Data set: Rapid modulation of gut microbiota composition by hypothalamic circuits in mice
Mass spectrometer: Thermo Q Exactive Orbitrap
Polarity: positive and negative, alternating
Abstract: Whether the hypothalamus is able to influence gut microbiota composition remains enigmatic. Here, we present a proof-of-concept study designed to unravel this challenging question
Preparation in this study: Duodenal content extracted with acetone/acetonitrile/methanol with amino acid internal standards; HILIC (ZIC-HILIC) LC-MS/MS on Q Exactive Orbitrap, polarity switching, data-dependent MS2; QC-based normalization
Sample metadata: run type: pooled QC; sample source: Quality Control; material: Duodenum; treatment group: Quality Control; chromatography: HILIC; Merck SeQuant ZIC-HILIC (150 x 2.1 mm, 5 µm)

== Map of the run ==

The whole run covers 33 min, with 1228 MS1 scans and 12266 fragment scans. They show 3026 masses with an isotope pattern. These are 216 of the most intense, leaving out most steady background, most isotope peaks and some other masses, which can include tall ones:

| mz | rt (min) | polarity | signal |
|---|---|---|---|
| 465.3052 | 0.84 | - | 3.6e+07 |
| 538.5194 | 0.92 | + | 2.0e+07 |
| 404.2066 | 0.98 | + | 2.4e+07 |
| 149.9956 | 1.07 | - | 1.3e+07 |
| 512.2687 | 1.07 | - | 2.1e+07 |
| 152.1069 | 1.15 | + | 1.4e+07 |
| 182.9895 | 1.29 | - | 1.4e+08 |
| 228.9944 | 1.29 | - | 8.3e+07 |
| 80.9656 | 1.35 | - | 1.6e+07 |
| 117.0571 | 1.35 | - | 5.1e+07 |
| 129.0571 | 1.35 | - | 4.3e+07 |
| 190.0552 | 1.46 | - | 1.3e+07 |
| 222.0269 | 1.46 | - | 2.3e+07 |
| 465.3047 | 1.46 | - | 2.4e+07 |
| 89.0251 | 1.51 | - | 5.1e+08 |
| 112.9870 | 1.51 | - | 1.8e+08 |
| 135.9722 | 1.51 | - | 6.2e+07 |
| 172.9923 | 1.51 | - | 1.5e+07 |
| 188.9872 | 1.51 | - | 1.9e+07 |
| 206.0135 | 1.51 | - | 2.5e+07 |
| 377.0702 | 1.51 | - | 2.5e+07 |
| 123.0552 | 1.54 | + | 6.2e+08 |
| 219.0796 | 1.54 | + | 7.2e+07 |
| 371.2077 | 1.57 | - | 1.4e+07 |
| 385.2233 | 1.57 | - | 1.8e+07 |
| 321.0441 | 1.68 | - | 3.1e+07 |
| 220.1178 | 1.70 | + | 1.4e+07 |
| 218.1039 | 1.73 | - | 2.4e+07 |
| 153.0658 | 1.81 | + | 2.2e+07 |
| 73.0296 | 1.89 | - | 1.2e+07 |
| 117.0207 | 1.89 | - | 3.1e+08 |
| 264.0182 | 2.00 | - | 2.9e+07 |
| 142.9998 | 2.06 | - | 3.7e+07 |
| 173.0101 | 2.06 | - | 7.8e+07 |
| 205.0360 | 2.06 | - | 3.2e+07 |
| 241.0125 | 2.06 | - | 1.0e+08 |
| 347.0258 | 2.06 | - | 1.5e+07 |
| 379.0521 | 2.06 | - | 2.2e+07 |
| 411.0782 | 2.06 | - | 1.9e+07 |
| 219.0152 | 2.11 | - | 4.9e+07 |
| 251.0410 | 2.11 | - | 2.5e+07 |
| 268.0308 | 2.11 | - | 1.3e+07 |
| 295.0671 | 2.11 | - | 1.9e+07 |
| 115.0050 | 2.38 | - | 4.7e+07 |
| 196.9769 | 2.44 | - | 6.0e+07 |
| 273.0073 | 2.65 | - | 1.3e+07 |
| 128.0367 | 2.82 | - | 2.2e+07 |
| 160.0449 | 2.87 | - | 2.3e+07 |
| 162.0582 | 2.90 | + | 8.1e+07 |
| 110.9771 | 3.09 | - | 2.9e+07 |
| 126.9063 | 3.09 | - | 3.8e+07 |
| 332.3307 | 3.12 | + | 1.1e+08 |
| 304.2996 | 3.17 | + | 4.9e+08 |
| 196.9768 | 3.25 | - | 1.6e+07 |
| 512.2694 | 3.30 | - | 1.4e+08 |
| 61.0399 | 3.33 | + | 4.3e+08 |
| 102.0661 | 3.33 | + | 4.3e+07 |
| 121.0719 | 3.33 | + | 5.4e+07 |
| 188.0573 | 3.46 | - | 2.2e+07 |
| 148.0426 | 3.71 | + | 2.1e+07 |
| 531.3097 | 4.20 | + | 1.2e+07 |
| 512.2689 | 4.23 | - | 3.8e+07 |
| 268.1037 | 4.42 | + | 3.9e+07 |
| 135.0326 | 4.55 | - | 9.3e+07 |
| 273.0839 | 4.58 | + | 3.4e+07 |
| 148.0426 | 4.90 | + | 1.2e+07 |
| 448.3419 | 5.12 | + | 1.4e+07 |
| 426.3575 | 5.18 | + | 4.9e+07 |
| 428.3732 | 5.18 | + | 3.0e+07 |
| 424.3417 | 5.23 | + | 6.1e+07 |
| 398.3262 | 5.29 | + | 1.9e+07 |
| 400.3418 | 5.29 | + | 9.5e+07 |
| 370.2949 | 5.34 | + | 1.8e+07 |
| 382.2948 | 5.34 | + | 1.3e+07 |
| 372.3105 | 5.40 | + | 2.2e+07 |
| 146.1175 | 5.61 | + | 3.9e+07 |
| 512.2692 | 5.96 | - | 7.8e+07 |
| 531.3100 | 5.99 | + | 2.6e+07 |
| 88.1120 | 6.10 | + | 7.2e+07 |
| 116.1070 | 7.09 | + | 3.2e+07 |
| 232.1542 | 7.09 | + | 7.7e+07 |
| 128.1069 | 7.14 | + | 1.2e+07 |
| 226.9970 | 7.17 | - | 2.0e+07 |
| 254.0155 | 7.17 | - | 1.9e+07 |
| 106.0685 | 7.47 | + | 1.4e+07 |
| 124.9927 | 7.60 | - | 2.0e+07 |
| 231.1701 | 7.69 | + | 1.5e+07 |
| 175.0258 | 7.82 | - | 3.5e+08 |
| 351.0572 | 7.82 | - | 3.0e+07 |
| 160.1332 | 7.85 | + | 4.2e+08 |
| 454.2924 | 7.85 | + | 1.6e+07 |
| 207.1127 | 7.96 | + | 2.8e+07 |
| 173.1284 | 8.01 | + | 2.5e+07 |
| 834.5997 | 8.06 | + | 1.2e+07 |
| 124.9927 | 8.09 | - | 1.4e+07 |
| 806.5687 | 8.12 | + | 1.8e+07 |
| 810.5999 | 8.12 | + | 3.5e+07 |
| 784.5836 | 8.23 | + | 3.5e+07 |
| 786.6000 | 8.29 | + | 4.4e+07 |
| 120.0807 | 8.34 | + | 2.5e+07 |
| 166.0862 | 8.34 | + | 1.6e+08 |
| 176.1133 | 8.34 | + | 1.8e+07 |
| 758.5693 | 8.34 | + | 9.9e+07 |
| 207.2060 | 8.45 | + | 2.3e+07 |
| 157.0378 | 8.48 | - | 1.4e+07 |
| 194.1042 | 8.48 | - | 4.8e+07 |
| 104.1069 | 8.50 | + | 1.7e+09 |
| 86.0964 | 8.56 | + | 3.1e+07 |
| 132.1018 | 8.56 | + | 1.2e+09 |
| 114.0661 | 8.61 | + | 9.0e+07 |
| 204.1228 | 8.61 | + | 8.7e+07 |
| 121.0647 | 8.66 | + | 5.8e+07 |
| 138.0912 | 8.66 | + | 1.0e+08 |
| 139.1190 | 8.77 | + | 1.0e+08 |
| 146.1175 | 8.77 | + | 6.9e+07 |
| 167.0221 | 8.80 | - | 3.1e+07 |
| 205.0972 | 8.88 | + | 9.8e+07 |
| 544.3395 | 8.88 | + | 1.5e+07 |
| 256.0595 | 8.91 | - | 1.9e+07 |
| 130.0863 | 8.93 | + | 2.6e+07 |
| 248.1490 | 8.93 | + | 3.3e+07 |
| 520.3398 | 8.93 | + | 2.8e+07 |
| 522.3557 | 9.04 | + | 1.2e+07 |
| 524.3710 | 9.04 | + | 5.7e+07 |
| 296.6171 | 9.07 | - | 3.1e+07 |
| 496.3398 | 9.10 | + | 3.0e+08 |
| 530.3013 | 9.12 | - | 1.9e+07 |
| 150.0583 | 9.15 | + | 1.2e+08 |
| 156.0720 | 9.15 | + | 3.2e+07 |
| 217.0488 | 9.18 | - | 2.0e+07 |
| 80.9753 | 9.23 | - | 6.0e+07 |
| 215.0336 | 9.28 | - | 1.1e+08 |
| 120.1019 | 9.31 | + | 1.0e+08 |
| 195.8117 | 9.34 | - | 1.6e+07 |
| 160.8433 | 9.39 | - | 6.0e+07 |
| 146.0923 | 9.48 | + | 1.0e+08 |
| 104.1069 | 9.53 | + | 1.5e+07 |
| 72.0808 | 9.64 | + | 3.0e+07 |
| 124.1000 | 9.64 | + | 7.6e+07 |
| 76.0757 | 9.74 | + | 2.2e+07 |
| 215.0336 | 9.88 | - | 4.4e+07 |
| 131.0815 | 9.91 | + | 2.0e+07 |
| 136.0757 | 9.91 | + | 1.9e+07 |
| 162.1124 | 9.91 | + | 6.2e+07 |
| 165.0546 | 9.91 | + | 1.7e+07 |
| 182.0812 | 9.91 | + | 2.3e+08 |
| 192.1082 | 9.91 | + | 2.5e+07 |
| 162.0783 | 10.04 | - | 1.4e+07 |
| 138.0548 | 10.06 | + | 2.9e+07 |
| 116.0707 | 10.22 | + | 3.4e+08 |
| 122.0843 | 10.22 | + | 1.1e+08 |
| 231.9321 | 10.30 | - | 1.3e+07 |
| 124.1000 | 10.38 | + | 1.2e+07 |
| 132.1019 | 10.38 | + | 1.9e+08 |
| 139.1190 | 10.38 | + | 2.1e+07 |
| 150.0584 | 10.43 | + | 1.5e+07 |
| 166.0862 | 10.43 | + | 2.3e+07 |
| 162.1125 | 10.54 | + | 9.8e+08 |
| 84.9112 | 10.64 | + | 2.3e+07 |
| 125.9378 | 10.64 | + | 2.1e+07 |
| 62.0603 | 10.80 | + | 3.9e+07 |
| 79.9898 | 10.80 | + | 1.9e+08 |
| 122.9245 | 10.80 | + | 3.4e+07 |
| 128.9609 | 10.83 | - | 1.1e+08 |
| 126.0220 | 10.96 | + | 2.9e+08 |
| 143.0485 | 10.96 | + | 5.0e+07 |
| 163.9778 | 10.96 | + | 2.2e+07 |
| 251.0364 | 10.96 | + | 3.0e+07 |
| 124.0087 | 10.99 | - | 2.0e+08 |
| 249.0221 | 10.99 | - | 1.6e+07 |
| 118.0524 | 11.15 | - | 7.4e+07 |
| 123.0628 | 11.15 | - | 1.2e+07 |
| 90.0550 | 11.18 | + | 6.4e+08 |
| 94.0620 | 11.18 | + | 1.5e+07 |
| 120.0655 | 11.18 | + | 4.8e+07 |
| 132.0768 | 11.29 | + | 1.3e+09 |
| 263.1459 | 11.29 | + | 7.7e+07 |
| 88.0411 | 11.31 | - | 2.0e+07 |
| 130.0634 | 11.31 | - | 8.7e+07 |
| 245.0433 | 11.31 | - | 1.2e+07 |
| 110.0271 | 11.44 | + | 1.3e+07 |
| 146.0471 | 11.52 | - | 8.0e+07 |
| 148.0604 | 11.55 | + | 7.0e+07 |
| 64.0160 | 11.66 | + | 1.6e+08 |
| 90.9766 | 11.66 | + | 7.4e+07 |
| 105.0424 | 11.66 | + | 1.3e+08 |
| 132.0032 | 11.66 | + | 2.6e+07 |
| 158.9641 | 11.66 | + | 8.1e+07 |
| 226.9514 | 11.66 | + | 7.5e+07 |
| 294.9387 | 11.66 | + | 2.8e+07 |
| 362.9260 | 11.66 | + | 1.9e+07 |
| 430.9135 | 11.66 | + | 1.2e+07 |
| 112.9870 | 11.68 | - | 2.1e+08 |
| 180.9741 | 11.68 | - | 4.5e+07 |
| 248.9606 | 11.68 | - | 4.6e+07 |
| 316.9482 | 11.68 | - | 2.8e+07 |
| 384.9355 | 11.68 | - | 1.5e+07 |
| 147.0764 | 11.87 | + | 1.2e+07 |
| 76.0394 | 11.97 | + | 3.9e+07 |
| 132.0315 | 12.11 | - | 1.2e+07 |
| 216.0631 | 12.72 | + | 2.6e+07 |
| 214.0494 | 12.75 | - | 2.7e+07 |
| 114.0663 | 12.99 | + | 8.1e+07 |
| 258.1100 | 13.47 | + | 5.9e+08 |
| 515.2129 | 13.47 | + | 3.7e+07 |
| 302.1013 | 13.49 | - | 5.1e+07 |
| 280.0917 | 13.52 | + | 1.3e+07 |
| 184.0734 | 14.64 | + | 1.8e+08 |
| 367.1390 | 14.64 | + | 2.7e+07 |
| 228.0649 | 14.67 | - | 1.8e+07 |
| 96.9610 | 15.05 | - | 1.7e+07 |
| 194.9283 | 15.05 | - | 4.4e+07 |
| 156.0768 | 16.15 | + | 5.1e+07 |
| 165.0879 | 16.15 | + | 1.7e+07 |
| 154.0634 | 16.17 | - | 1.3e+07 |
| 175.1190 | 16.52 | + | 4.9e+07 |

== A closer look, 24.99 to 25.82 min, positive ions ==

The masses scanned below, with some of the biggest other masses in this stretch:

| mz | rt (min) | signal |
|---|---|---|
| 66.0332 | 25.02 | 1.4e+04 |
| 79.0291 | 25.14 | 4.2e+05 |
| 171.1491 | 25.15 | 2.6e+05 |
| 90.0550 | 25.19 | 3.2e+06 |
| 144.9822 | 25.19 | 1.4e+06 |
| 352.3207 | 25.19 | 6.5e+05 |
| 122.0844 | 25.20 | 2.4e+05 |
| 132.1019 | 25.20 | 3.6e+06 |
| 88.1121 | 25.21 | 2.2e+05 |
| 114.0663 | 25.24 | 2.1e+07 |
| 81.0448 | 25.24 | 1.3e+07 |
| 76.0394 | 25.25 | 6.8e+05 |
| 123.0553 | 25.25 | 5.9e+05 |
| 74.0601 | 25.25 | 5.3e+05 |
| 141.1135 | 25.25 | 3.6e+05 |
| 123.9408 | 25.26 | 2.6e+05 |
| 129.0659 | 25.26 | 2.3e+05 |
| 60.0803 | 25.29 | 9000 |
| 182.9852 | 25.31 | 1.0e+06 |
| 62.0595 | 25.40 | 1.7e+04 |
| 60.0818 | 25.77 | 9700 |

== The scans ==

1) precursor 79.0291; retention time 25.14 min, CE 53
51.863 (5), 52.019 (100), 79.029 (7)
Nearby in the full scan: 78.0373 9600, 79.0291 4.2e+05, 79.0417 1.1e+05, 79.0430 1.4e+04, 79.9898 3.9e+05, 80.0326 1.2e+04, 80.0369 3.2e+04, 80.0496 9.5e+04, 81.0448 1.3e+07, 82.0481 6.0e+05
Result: C4H3N2+; most likely C4H2N2 as [M+H]+. No structure assigned. This scan alone may not settle the call.
Annotated peaks: 52.019: C3H2N+ | 79.029: C4H3N2+ (precursor)

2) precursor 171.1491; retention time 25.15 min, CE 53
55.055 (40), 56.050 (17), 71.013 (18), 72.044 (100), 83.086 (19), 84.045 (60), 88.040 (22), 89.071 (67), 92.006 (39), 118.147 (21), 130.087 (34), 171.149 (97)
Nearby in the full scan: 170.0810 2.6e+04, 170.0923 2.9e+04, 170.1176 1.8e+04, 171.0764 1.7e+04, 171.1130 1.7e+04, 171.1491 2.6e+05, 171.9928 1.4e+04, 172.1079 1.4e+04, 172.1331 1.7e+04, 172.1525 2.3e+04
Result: Tentatively 3-Cyclohexyl-1,1-dimethylurea, CN(C)C(=O)NC1CCCCC1 (C9H18N2O, [M+H]+).
Annotated peaks: 55.055: C4H7+ | 56.050: C3H6N+ | 72.044: C3H6NO+ | 83.086: C6H11+ | 84.045: C4H6NO+ | 89.071: C3H9N2O+ | 171.149: C9H19N2O+ (precursor)
Ranked candidates for C9H18N2O [M+H]+: 3-Cyclohexyl-1,1-dimethylurea, CN(C)C(=O)NC1CCCCC1, p=59% | N,N,4,4,6-pentamethyl-5,6-dihydro-1,3-oxazin-2-amine, CC1CC(C)(C)N=C(N(C)C)O1, p=10% | other, p=31%

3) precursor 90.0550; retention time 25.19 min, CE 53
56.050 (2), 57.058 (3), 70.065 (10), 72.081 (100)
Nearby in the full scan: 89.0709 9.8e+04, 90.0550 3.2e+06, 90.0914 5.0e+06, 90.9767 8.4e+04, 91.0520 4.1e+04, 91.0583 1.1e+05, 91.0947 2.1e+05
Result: Ion formula C3H8NO2+; adduct and structure open. Much of the strong signal is not assigned to this ion. The spectrum may be mixed.

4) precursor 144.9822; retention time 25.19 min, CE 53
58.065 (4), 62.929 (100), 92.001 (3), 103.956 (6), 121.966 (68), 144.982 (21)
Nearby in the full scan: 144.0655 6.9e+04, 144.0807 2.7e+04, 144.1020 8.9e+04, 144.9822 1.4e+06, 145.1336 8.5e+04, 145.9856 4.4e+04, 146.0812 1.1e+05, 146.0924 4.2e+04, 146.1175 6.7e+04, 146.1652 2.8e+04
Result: Reads as inorganic or metal-containing ion.

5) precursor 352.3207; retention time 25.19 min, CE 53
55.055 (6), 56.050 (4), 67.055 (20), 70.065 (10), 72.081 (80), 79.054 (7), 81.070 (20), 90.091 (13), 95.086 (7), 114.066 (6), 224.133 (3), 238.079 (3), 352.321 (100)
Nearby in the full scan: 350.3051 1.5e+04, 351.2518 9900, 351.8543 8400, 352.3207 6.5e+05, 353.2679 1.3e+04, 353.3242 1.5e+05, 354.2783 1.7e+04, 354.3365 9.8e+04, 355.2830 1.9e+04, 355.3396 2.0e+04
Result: [M+H]+ of C22H41NO2; a weak lead is 2-(dimethylamino)ethyl (9Z,12Z)-octadeca-9,12-dienoate, CCCCCC=CCC=CCCCCCCCC(=O)OCCN(C)C or something close to it. Likely class: Fatty Acyls.
Annotated peaks: 55.055: C4H7+ | 56.050: C3H6N+ | 67.055: C5H7+ | 70.065: C4H8N+ | 72.081: C4H10N+ | 79.054: C6H7+ | 81.070: C6H9+ | 90.091: C4H12NO+ | 95.086: C7H11+ | 352.321: C22H42NO2+ (precursor)

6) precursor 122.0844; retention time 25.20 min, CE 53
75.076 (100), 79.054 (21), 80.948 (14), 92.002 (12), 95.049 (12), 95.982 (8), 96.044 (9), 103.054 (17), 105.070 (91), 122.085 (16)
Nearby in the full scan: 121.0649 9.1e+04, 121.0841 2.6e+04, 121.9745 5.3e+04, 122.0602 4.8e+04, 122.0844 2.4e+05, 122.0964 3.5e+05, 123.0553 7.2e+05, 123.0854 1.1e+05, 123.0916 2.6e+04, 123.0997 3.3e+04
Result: Small ions: 79.054 C6H7+. Formula: undetermined. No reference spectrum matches. The spectrum may be mixed.

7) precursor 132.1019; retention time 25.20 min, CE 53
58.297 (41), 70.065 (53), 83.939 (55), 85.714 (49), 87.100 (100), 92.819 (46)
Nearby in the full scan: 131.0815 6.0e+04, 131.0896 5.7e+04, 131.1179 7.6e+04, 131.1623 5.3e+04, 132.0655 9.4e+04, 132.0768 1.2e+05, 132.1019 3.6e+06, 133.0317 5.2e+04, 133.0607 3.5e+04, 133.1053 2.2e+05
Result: C6H14NO2+; most likely C6H13NO2 as [M+H]+. No structure assigned. Much of the strong signal is not assigned to this ion.

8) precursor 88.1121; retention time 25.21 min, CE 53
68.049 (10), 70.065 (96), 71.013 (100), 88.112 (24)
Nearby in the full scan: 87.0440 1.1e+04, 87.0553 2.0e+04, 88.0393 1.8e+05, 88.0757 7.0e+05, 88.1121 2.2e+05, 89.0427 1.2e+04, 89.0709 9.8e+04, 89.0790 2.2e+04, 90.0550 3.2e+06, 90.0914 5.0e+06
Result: Ion formula C5H14N+; adduct and structure open. The spectrum may be mixed.

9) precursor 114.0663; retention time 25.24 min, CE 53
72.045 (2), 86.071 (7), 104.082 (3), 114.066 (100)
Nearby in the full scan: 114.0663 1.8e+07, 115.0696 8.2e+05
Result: [M+H]+ of C4H7N3O, probably Creatinine, CN1CC(=O)NC1=N.
Annotated peaks: 72.045: C3H6NO+ | 86.071: C3H8N3+ | 114.066: C4H8N3O+ (precursor)
Ranked candidates: Creatinine, CN1CC(=O)NC1=N as [M+H]+, p=71% | Creatine, CN(CC(=O)O)C(=N)N as [M+H-H2O]+, p=5% | other, p=24%

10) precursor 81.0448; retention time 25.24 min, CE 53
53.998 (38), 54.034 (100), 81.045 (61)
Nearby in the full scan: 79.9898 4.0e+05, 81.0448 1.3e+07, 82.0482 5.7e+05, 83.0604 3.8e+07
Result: Best ion formula, uncertain: C4H5N2+.
Annotated peaks: 54.034: C3H4N+ | 81.045: C4H5N2+ (precursor)
Ranked candidates for C4H4N2 [M+H]+: Pyrimidine, c1cncnc1, p=35% | Pyrazine, c1cnccn1, p=3% | other, p=62%

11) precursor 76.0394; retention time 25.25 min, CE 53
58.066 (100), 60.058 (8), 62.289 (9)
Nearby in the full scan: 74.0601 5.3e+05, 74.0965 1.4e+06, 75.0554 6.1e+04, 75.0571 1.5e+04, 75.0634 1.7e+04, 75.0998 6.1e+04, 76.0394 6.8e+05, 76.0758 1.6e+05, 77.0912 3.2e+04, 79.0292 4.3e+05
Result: Ion formula C2H6NO2+; adduct and structure open. This scan alone may not settle the call. Much of the strong signal is not assigned to this ion.

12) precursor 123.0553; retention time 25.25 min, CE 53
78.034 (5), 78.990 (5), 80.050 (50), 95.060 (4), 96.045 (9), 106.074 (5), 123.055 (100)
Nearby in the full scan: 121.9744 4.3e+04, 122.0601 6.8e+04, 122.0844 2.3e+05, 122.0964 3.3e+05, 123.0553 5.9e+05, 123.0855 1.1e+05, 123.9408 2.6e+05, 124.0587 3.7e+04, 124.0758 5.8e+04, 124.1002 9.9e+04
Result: Tentatively Nicotinamide, NC(=O)c1cccnc1 (C6H6N2O, [M+H]+). Likely class: Pyridines and derivatives.
Annotated peaks: 78.034: C5H4N+ | 80.050: C5H6N+ | 95.060: C5H7N2+ | 96.045: C5H6NO+ | 123.055: C6H7N2O+ (precursor)
Ranked candidates for C6H6N2O [M+H]+: Nicotinamide, NC(=O)c1cccnc1, p=63% | other, p=37%

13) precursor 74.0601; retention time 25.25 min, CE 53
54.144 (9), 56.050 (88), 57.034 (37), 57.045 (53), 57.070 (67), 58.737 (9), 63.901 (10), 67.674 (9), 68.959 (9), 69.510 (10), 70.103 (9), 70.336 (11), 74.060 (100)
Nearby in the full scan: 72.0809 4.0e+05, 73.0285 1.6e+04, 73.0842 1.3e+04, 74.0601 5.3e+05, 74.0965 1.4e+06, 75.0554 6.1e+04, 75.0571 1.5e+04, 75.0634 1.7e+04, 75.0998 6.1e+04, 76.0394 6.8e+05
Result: Ion formula C3H8NO+; adduct and structure open. This scan alone may not settle the call. The spectrum may be mixed.

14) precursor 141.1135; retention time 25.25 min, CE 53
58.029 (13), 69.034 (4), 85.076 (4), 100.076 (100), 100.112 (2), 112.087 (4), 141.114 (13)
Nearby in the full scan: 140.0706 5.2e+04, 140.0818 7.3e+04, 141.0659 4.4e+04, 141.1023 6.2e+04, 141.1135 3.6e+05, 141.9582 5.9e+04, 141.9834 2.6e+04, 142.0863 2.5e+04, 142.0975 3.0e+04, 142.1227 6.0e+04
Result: Ion formula C6H13N4+; adduct and structure open.

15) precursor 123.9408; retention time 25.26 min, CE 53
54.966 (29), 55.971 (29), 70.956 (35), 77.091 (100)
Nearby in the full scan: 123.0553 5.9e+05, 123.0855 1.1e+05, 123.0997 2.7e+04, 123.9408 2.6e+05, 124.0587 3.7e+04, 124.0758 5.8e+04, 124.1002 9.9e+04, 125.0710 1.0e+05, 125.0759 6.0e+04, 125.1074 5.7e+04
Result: Reads as inorganic or metal-containing ion. The spectrum may be mixed.

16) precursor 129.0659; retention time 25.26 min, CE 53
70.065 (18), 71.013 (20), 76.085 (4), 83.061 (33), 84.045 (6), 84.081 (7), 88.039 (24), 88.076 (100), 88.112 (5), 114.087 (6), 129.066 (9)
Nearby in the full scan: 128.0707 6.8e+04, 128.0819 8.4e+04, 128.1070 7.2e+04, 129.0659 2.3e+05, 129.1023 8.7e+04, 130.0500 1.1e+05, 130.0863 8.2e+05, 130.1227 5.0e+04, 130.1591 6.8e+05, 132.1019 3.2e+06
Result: C5H9N2O2+; most likely C5H8N2O2 as [M+H]+. No structure assigned.

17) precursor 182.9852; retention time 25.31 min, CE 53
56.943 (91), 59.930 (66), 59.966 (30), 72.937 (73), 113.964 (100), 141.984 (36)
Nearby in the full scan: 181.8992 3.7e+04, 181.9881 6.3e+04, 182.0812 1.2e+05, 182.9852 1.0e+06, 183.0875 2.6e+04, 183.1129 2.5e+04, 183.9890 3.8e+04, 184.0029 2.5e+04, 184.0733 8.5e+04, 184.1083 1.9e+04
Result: Reads as inorganic or metal-containing ion.

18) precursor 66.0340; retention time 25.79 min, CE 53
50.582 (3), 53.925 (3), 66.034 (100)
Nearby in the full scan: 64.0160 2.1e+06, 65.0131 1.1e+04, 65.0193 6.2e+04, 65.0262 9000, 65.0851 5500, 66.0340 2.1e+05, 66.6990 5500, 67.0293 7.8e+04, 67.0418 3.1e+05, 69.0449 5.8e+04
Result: Best ion formula, uncertain: C4H4N+. Another ion of the same compound would help confirm this.

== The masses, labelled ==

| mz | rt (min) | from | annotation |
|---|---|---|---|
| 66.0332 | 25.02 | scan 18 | tentatively C4H4N+ |
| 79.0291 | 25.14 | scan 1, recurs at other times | probably C4H2N2 [M+H]+ (perhaps background, or a peak's tail) |
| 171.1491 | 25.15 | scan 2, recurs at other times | tentatively 3-Cyclohexyl-1,1-dimethylurea, C9H18N2O [M+H]+ (perhaps background, or a peak's tail) |
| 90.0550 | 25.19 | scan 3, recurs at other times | probably C3H8NO2+ (the spectrum may be mixed) (perhaps background, or a peak's tail) |
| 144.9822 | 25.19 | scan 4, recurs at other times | probably an inorganic or metal-containing ion (perhaps background, or a peak's tail) |
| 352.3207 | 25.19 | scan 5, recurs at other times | tentatively 2-(dimethylamino)ethyl (9Z,12Z)-octadeca-9,12-dienoate or an isomer, C22H41NO2 [M+H]+ (perhaps background, or a peak's tail) |
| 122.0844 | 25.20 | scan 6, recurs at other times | no label (perhaps background, or a peak's tail) |
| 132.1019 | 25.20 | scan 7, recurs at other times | probably C6H13NO2 [M+H]+ (the spectrum may be mixed) (perhaps background, or a peak's tail) |
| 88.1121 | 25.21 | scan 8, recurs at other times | probably C5H14N+ (the spectrum may be mixed) (perhaps background, or a peak's tail) |
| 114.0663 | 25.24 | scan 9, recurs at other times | likely Creatinine, C4H7N3O [M+H]+ (perhaps background, or a peak's tail) |
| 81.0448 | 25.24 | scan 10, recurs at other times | tentatively C4H5N2+ (perhaps background, or a peak's tail) |
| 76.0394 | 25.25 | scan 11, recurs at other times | probably C2H6NO2+ (the spectrum may be mixed) (perhaps background, or a peak's tail) |
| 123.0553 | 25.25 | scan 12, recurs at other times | tentatively Nicotinamide, C6H6N2O [M+H]+ (perhaps background, or a peak's tail) |
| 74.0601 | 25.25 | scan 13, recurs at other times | probably C3H8NO+ (the spectrum may be mixed) (perhaps background, or a peak's tail) |
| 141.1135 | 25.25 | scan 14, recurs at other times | probably C6H13N4+ (perhaps background, or a peak's tail) |
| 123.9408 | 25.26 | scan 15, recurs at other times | probably an inorganic or metal-containing ion (perhaps background, or a peak's tail) |
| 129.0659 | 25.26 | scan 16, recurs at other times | probably C5H8N2O2 [M+H]+ (perhaps background, or a peak's tail) |
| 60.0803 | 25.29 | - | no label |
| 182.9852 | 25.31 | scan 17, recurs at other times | probably an inorganic or metal-containing ion (perhaps background, or a peak's tail) |
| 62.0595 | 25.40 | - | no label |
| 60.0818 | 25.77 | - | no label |